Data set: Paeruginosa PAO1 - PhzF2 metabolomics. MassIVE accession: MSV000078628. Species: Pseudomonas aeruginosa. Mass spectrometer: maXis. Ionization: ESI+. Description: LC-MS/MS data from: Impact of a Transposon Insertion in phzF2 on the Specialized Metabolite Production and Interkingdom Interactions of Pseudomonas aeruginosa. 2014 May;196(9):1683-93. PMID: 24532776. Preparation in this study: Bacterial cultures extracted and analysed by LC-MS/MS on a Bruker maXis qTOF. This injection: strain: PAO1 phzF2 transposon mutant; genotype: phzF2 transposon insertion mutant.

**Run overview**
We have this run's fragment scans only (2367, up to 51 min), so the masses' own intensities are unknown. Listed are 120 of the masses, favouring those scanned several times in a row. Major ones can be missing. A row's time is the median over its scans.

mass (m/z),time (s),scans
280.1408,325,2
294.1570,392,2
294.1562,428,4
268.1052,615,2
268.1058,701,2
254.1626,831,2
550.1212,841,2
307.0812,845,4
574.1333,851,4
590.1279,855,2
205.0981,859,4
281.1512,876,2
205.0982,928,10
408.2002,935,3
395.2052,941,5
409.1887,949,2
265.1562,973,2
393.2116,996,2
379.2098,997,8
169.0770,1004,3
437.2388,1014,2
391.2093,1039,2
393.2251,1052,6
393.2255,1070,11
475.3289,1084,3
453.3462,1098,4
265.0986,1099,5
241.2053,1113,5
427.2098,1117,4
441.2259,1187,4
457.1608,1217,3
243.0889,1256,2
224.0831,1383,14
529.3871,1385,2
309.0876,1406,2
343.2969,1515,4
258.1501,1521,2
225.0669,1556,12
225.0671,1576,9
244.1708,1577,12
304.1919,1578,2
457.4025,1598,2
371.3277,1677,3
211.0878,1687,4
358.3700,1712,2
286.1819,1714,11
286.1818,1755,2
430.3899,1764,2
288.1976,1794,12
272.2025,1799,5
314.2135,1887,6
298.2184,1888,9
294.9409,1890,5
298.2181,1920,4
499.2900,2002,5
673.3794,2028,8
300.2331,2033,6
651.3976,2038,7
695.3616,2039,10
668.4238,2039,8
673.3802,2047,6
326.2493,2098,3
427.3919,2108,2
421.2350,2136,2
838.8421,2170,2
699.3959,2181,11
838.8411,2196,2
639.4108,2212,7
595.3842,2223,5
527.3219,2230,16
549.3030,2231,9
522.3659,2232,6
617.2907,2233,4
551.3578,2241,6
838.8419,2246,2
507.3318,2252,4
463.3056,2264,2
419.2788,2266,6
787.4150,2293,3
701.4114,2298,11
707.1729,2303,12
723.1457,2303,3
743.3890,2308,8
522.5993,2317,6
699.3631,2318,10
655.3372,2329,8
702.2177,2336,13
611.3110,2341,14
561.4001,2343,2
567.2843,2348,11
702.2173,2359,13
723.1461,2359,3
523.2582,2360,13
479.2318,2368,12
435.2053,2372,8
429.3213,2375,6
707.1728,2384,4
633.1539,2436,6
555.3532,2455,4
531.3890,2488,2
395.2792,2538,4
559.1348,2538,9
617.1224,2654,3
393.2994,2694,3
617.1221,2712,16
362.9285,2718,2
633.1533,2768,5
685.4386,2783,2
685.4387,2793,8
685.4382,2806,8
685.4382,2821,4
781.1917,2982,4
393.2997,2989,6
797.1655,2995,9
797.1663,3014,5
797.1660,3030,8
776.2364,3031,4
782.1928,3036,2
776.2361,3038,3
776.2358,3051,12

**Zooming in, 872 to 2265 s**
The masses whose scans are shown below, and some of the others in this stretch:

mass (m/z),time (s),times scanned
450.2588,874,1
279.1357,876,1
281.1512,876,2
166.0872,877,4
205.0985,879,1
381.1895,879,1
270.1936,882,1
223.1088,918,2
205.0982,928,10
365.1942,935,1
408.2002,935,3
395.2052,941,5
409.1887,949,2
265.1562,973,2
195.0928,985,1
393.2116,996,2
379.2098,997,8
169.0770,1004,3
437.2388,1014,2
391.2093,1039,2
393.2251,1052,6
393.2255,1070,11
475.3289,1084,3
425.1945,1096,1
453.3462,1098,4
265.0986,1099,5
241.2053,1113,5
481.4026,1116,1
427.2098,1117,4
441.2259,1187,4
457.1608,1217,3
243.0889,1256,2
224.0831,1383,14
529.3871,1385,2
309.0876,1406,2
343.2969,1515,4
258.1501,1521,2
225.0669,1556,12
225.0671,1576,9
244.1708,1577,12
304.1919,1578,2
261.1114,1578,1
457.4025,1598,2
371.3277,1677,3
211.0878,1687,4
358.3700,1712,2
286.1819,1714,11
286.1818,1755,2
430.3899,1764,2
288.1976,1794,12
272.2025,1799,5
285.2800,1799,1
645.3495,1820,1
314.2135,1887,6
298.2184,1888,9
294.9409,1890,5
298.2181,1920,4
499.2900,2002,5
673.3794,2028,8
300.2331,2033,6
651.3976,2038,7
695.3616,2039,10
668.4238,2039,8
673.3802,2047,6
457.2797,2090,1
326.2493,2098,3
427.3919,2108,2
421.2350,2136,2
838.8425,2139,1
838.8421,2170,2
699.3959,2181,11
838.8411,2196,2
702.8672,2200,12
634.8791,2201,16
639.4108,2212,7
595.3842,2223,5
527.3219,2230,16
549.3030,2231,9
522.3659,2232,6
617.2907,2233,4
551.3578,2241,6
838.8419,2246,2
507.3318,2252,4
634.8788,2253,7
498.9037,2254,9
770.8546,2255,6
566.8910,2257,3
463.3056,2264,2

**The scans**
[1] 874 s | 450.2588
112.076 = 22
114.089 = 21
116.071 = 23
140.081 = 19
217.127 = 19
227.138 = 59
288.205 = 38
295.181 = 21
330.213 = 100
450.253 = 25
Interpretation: Losses from the precursor: C6H10O5 to 288.205. No formula scored well. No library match.

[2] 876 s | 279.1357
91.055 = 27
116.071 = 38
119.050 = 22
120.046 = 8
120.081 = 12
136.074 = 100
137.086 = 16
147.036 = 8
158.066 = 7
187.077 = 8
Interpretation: Likely formula C14H18N2O4 ([M+H]+, ion C14H19N2O4+). Estimated probability 0.80.

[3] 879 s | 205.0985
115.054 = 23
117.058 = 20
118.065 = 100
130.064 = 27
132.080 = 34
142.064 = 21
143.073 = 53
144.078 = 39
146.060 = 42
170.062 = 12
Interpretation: [M+H]+ of Tryptophan (C11H12N2O2); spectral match. NC(Cc1c[nH]c2ccccc12)C(=O)O

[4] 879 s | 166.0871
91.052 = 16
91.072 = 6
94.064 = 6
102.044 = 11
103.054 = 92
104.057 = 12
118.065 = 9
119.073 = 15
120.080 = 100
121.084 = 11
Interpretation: Likely formula C9H11NO2 ([M+H]+, ion C9H12NO2+). Estimated probability 0.97.
Structure candidates for C9H11NO2 [M+H]+, most likely first:
  33% Phenylalanine, NC(Cc1ccccc1)C(=O)O
  67% something else

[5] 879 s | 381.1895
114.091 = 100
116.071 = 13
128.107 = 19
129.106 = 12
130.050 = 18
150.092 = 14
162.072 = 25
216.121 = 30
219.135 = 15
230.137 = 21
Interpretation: Losses from the precursor: C6H10O5 to 219.135. No formula scored well. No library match.

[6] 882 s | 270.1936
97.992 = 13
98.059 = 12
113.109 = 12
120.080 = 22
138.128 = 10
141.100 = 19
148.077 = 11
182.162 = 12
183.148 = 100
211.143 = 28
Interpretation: No formula scored well. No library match.

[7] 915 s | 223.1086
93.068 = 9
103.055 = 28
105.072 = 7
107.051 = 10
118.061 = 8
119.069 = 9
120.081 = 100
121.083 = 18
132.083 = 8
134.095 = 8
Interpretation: C11H14N2O3, seen as [M+H]+. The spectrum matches Glycyl-L-phenylalanine, NCC(=O)NC(Cc1ccccc1)C(=O)O (MSI level 2).

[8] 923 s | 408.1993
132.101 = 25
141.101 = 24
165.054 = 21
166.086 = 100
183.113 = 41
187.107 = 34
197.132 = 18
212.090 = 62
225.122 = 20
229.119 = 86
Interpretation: Ion formula probably C16H30N3O9+. Estimated probability 0.56.

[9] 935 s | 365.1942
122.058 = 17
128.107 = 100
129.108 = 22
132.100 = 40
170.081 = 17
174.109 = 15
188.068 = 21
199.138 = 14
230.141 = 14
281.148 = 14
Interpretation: No formula scored well. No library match.

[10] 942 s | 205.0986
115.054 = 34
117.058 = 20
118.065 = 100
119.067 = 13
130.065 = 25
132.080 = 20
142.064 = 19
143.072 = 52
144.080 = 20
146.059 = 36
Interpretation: [M+H]+, C11H12N2O2, NC(Cc1c[nH]c2ccccc12)C(=O)O, Tryptophan [level 2]

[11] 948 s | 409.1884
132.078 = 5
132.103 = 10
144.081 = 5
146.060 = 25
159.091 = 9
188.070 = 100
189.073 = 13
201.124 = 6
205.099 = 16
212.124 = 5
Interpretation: Likely formula C22H24N4O4 ([M+H]+, ion C22H25N4O4+). Estimated probability 0.80.

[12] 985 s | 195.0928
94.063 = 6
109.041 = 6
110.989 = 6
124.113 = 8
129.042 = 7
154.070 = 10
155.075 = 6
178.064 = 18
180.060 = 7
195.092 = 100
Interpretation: Ion formula C13H11N2+; adduct and structure open. A better scan would help confirm this.

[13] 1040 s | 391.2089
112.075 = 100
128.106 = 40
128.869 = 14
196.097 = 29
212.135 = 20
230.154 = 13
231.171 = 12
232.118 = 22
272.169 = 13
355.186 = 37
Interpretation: Losses from the precursor: 2 H2O to 355.186. No formula scored well. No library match.

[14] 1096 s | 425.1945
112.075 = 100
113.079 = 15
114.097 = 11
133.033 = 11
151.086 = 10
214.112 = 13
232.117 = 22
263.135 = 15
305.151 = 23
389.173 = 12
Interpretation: Losses from the precursor: 2 H2O to 389.173. Ion formula probably C20H29N2O8+. This spectrum alone may not be enough to confirm it. Estimated probability 0.54.

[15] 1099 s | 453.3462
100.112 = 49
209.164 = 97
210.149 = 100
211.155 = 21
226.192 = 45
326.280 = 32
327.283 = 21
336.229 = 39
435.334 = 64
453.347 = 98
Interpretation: Ion formula C24H45N4O4+; adduct and structure open. Estimated probability 1.00.

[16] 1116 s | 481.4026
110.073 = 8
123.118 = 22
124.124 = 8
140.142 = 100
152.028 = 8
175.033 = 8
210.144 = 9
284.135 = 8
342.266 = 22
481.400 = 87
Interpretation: Formula candidates: C28H53N2O4+, score 0.23. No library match.

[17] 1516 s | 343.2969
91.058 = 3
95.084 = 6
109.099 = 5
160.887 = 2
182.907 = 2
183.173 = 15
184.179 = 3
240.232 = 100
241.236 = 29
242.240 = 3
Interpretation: Ion formula C19H39N2O3+; adduct and structure open. Estimated probability 0.94. Likely class: Carboxylic acids and derivatives. A better scan would help confirm this.

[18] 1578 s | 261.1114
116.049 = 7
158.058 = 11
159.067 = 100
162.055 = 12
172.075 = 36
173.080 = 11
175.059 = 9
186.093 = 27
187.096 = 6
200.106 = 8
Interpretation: No formula scored well. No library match.

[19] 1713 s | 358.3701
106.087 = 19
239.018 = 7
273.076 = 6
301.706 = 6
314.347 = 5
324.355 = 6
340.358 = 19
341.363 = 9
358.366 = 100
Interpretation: Losses from the precursor: H2O to 340.358. Likely formula C22H47NO2 ([M+H]+, ion C22H48NO2+). Estimated probability 0.70.
Structure candidates for C22H44O2 [M+NH4]+, most likely first:
  16% behenic-acid, CCCCCCCCCCCCCCCCCCCCCC(=O)O
  84% something else

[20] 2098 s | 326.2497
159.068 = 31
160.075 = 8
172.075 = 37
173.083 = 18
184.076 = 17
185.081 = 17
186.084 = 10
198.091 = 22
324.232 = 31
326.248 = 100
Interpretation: Formula candidates: C22H32NO+, score 0.47. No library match.

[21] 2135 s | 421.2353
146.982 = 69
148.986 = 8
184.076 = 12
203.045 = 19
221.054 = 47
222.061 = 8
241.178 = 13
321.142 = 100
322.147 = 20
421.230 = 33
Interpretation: Likely formula C18H39O7P ([M+Na]+, ion C18H39NaO7P+). A better scan would help confirm this. Estimated probability 0.93.
Structure candidates for C18H39O7P [M+Na]+, most likely first:
  16% Tri(butoxyethyl)phosphate, CCCCOCCOP(=O)(OCCOCCCC)OCCOCCCC
  84% something else

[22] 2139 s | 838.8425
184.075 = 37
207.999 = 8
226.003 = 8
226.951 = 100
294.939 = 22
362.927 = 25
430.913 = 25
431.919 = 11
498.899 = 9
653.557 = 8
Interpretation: Reads as salt cluster ion. Estimated probability 0.76.

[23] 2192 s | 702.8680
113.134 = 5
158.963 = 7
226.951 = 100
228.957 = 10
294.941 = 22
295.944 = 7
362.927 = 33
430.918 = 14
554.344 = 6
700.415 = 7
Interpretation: Reads as salt cluster ion. A better scan would help confirm this. Estimated probability 0.72.

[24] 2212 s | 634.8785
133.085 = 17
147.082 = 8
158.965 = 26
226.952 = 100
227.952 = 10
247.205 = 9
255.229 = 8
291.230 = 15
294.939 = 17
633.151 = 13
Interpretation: Reads as salt cluster ion. A better scan would help confirm this. Estimated probability 0.78.

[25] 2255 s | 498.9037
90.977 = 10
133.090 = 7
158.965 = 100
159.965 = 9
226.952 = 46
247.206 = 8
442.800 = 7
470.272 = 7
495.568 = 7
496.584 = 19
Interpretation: Reads as salt cluster ion. Estimated probability 0.80.

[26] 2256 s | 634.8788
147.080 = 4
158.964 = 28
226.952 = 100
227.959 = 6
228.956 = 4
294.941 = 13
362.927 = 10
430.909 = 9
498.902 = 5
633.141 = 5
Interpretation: Reads as salt cluster ion. Estimated probability 0.80.

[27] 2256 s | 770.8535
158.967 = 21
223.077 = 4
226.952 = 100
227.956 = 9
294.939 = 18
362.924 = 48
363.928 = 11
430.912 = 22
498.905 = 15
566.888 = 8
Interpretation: Reads as salt cluster ion. A better scan would help confirm this. Estimated probability 0.88.

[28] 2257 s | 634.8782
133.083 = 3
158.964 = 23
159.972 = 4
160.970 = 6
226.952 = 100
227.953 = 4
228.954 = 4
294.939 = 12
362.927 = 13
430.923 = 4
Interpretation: Reads as salt cluster ion. Estimated probability 0.80.

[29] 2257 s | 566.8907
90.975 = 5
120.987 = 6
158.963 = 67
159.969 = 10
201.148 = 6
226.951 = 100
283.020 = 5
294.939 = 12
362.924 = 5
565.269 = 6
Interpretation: Reads as salt cluster ion. Estimated probability 0.80.

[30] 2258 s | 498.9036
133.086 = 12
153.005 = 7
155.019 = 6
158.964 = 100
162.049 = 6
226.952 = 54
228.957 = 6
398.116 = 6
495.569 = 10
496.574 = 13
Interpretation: Reads as salt cluster ion. Estimated probability 0.80.

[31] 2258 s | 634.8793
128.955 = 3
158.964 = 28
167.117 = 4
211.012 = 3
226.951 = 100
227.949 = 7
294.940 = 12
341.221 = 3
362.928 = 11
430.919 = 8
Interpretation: Reads as salt cluster ion. Estimated probability 0.80.

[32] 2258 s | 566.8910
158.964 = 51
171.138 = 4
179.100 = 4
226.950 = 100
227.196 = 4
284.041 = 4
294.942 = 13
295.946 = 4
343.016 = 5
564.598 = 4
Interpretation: Reads as salt cluster ion. Estimated probability 0.80.

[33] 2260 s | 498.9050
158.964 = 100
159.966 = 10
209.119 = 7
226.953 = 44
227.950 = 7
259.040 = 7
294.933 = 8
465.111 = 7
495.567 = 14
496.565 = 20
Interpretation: Reads as salt cluster ion. Estimated probability 0.80.

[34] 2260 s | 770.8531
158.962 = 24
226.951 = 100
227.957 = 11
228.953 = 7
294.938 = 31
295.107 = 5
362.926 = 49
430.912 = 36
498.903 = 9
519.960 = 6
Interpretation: Reads as salt cluster ion. A better scan would help confirm this. Estimated probability 0.88.

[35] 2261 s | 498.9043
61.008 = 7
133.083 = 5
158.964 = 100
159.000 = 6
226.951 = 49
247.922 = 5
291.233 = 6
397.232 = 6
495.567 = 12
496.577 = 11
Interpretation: Reads as salt cluster ion. Estimated probability 0.80.

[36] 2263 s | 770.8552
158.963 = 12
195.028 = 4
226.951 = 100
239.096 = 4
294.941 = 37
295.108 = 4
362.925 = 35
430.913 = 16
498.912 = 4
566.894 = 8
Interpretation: Reads as salt cluster ion. A better scan would help confirm this. Estimated probability 0.88.

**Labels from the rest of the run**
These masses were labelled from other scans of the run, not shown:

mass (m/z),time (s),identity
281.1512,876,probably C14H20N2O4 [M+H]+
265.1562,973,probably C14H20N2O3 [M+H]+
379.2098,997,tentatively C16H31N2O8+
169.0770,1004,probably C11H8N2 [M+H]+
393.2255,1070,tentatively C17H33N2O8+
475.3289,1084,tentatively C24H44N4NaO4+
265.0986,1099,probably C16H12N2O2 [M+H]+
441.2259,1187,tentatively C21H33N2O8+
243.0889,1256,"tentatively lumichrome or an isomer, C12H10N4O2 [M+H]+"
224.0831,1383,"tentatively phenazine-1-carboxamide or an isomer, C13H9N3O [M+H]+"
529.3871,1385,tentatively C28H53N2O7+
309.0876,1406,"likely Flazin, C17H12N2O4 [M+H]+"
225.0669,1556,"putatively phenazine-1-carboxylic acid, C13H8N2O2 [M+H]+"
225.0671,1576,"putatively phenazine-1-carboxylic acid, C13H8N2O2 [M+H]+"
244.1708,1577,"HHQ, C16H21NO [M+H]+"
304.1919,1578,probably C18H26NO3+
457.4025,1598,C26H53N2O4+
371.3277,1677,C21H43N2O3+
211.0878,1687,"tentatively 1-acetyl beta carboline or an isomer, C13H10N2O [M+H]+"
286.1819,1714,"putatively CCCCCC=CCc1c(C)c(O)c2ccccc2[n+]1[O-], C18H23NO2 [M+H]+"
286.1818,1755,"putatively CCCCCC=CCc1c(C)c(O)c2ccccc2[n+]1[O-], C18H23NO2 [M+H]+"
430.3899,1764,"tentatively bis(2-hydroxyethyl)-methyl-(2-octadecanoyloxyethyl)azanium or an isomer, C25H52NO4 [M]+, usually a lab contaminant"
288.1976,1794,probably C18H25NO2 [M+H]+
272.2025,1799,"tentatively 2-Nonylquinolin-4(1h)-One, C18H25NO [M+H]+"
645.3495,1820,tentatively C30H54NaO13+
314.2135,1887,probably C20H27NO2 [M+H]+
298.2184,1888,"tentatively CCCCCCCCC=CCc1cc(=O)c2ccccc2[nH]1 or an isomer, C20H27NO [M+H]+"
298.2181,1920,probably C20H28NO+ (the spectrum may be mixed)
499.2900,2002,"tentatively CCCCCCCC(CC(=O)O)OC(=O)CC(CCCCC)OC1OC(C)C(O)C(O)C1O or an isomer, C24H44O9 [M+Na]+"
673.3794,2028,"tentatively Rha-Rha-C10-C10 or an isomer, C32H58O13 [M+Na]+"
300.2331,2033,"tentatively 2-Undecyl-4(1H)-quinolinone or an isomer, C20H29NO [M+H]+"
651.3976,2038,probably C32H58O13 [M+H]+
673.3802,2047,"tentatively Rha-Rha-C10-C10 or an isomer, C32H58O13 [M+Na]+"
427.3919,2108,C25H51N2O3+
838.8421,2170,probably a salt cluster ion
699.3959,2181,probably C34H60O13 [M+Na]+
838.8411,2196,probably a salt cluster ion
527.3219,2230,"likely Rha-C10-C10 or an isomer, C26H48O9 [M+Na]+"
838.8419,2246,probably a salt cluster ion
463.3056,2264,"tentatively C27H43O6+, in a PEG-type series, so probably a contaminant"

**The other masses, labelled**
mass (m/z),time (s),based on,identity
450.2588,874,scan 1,unassigned
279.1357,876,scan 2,probably C14H18N2O4 [M+H]+
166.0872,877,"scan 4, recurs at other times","probably C9H11NO2 [M+H]+ (perhaps background, or a peak's tail)"
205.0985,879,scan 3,"putatively Tryptophan, C11H12N2O2 [M+H]+"
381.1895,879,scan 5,unassigned
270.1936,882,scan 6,unassigned
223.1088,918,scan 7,"putatively Glycyl-L-phenylalanine, C11H14N2O3 [M+H]+"
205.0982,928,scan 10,"putatively Tryptophan, C11H12N2O2 [M+H]+"
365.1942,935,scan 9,unassigned
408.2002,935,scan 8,tentatively C16H30N3O9+
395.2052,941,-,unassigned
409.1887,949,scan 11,probably C22H24N4O4 [M+H]+
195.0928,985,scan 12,probably C13H11N2+
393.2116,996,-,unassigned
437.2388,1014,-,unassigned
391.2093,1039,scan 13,unassigned
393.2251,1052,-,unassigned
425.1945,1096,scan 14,tentatively C20H29N2O8+
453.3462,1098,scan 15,C24H45N4O4+
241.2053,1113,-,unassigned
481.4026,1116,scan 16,unassigned
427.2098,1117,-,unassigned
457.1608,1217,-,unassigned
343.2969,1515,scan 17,probably C19H39N2O3+
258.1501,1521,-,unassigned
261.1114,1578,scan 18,unassigned
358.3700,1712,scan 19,probably C22H47NO2 [M+H]+
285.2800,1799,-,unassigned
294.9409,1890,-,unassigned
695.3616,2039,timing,probably [M+2Na-H]+ of the molecule that gives 651.3976 (C32H58O13)
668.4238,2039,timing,probably [M+NH4]+ of the molecule that gives 651.3976 (C32H58O13)
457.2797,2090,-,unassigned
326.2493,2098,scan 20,unassigned
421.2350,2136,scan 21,probably C18H39O7P [M+Na]+
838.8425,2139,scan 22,probably a salt cluster ion
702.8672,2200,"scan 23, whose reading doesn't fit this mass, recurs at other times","unassigned (perhaps background, or a peak's tail)"
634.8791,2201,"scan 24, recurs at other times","probably a salt cluster ion (perhaps background, or a peak's tail)"
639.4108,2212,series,"probably an ethoxylated polymer, one of a series 44.026 Da apart in neutral mass"
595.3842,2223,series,"probably an ethoxylated polymer, one of a series 44.026 Da apart in neutral mass"
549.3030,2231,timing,probably [M+2Na-H]+ of the molecule that gives 527.3219 (likely Rha-C10-C10 or an isomer)
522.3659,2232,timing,probably [M+NH4]+ of the molecule that gives 527.3219 (likely Rha-C10-C10 or an isomer)
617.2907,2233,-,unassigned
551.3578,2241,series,"probably an ethoxylated polymer, one of a series 44.026 Da apart in neutral mass"
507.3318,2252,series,"probably an ethoxylated polymer, one of a series 44.026 Da apart in neutral mass"
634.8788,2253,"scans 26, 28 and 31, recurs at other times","probably a salt cluster ion (perhaps background, or a peak's tail)"
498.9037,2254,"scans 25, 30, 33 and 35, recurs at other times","probably a salt cluster ion (perhaps background, or a peak's tail)"
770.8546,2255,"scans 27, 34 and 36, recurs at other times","probably a salt cluster ion (perhaps background, or a peak's tail)"
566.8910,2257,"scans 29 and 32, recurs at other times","probably a salt cluster ion (perhaps background, or a peak's tail)"

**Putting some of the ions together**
- At 2038 s, 3 masses probably come from one molecule, C32H58O13: 651.3976 [M+H]+, 668.4238 [M+NH4]+ and 695.3616 [M+2Na-H]+.
- At 2230 s, 3 masses probably come from one molecule, likely Rha-C10-C10 or an isomer (C26H48O9): 527.3219 [M+Na]+, 522.3659 [M+NH4]+ and 549.3030 [M+2Na-H]+.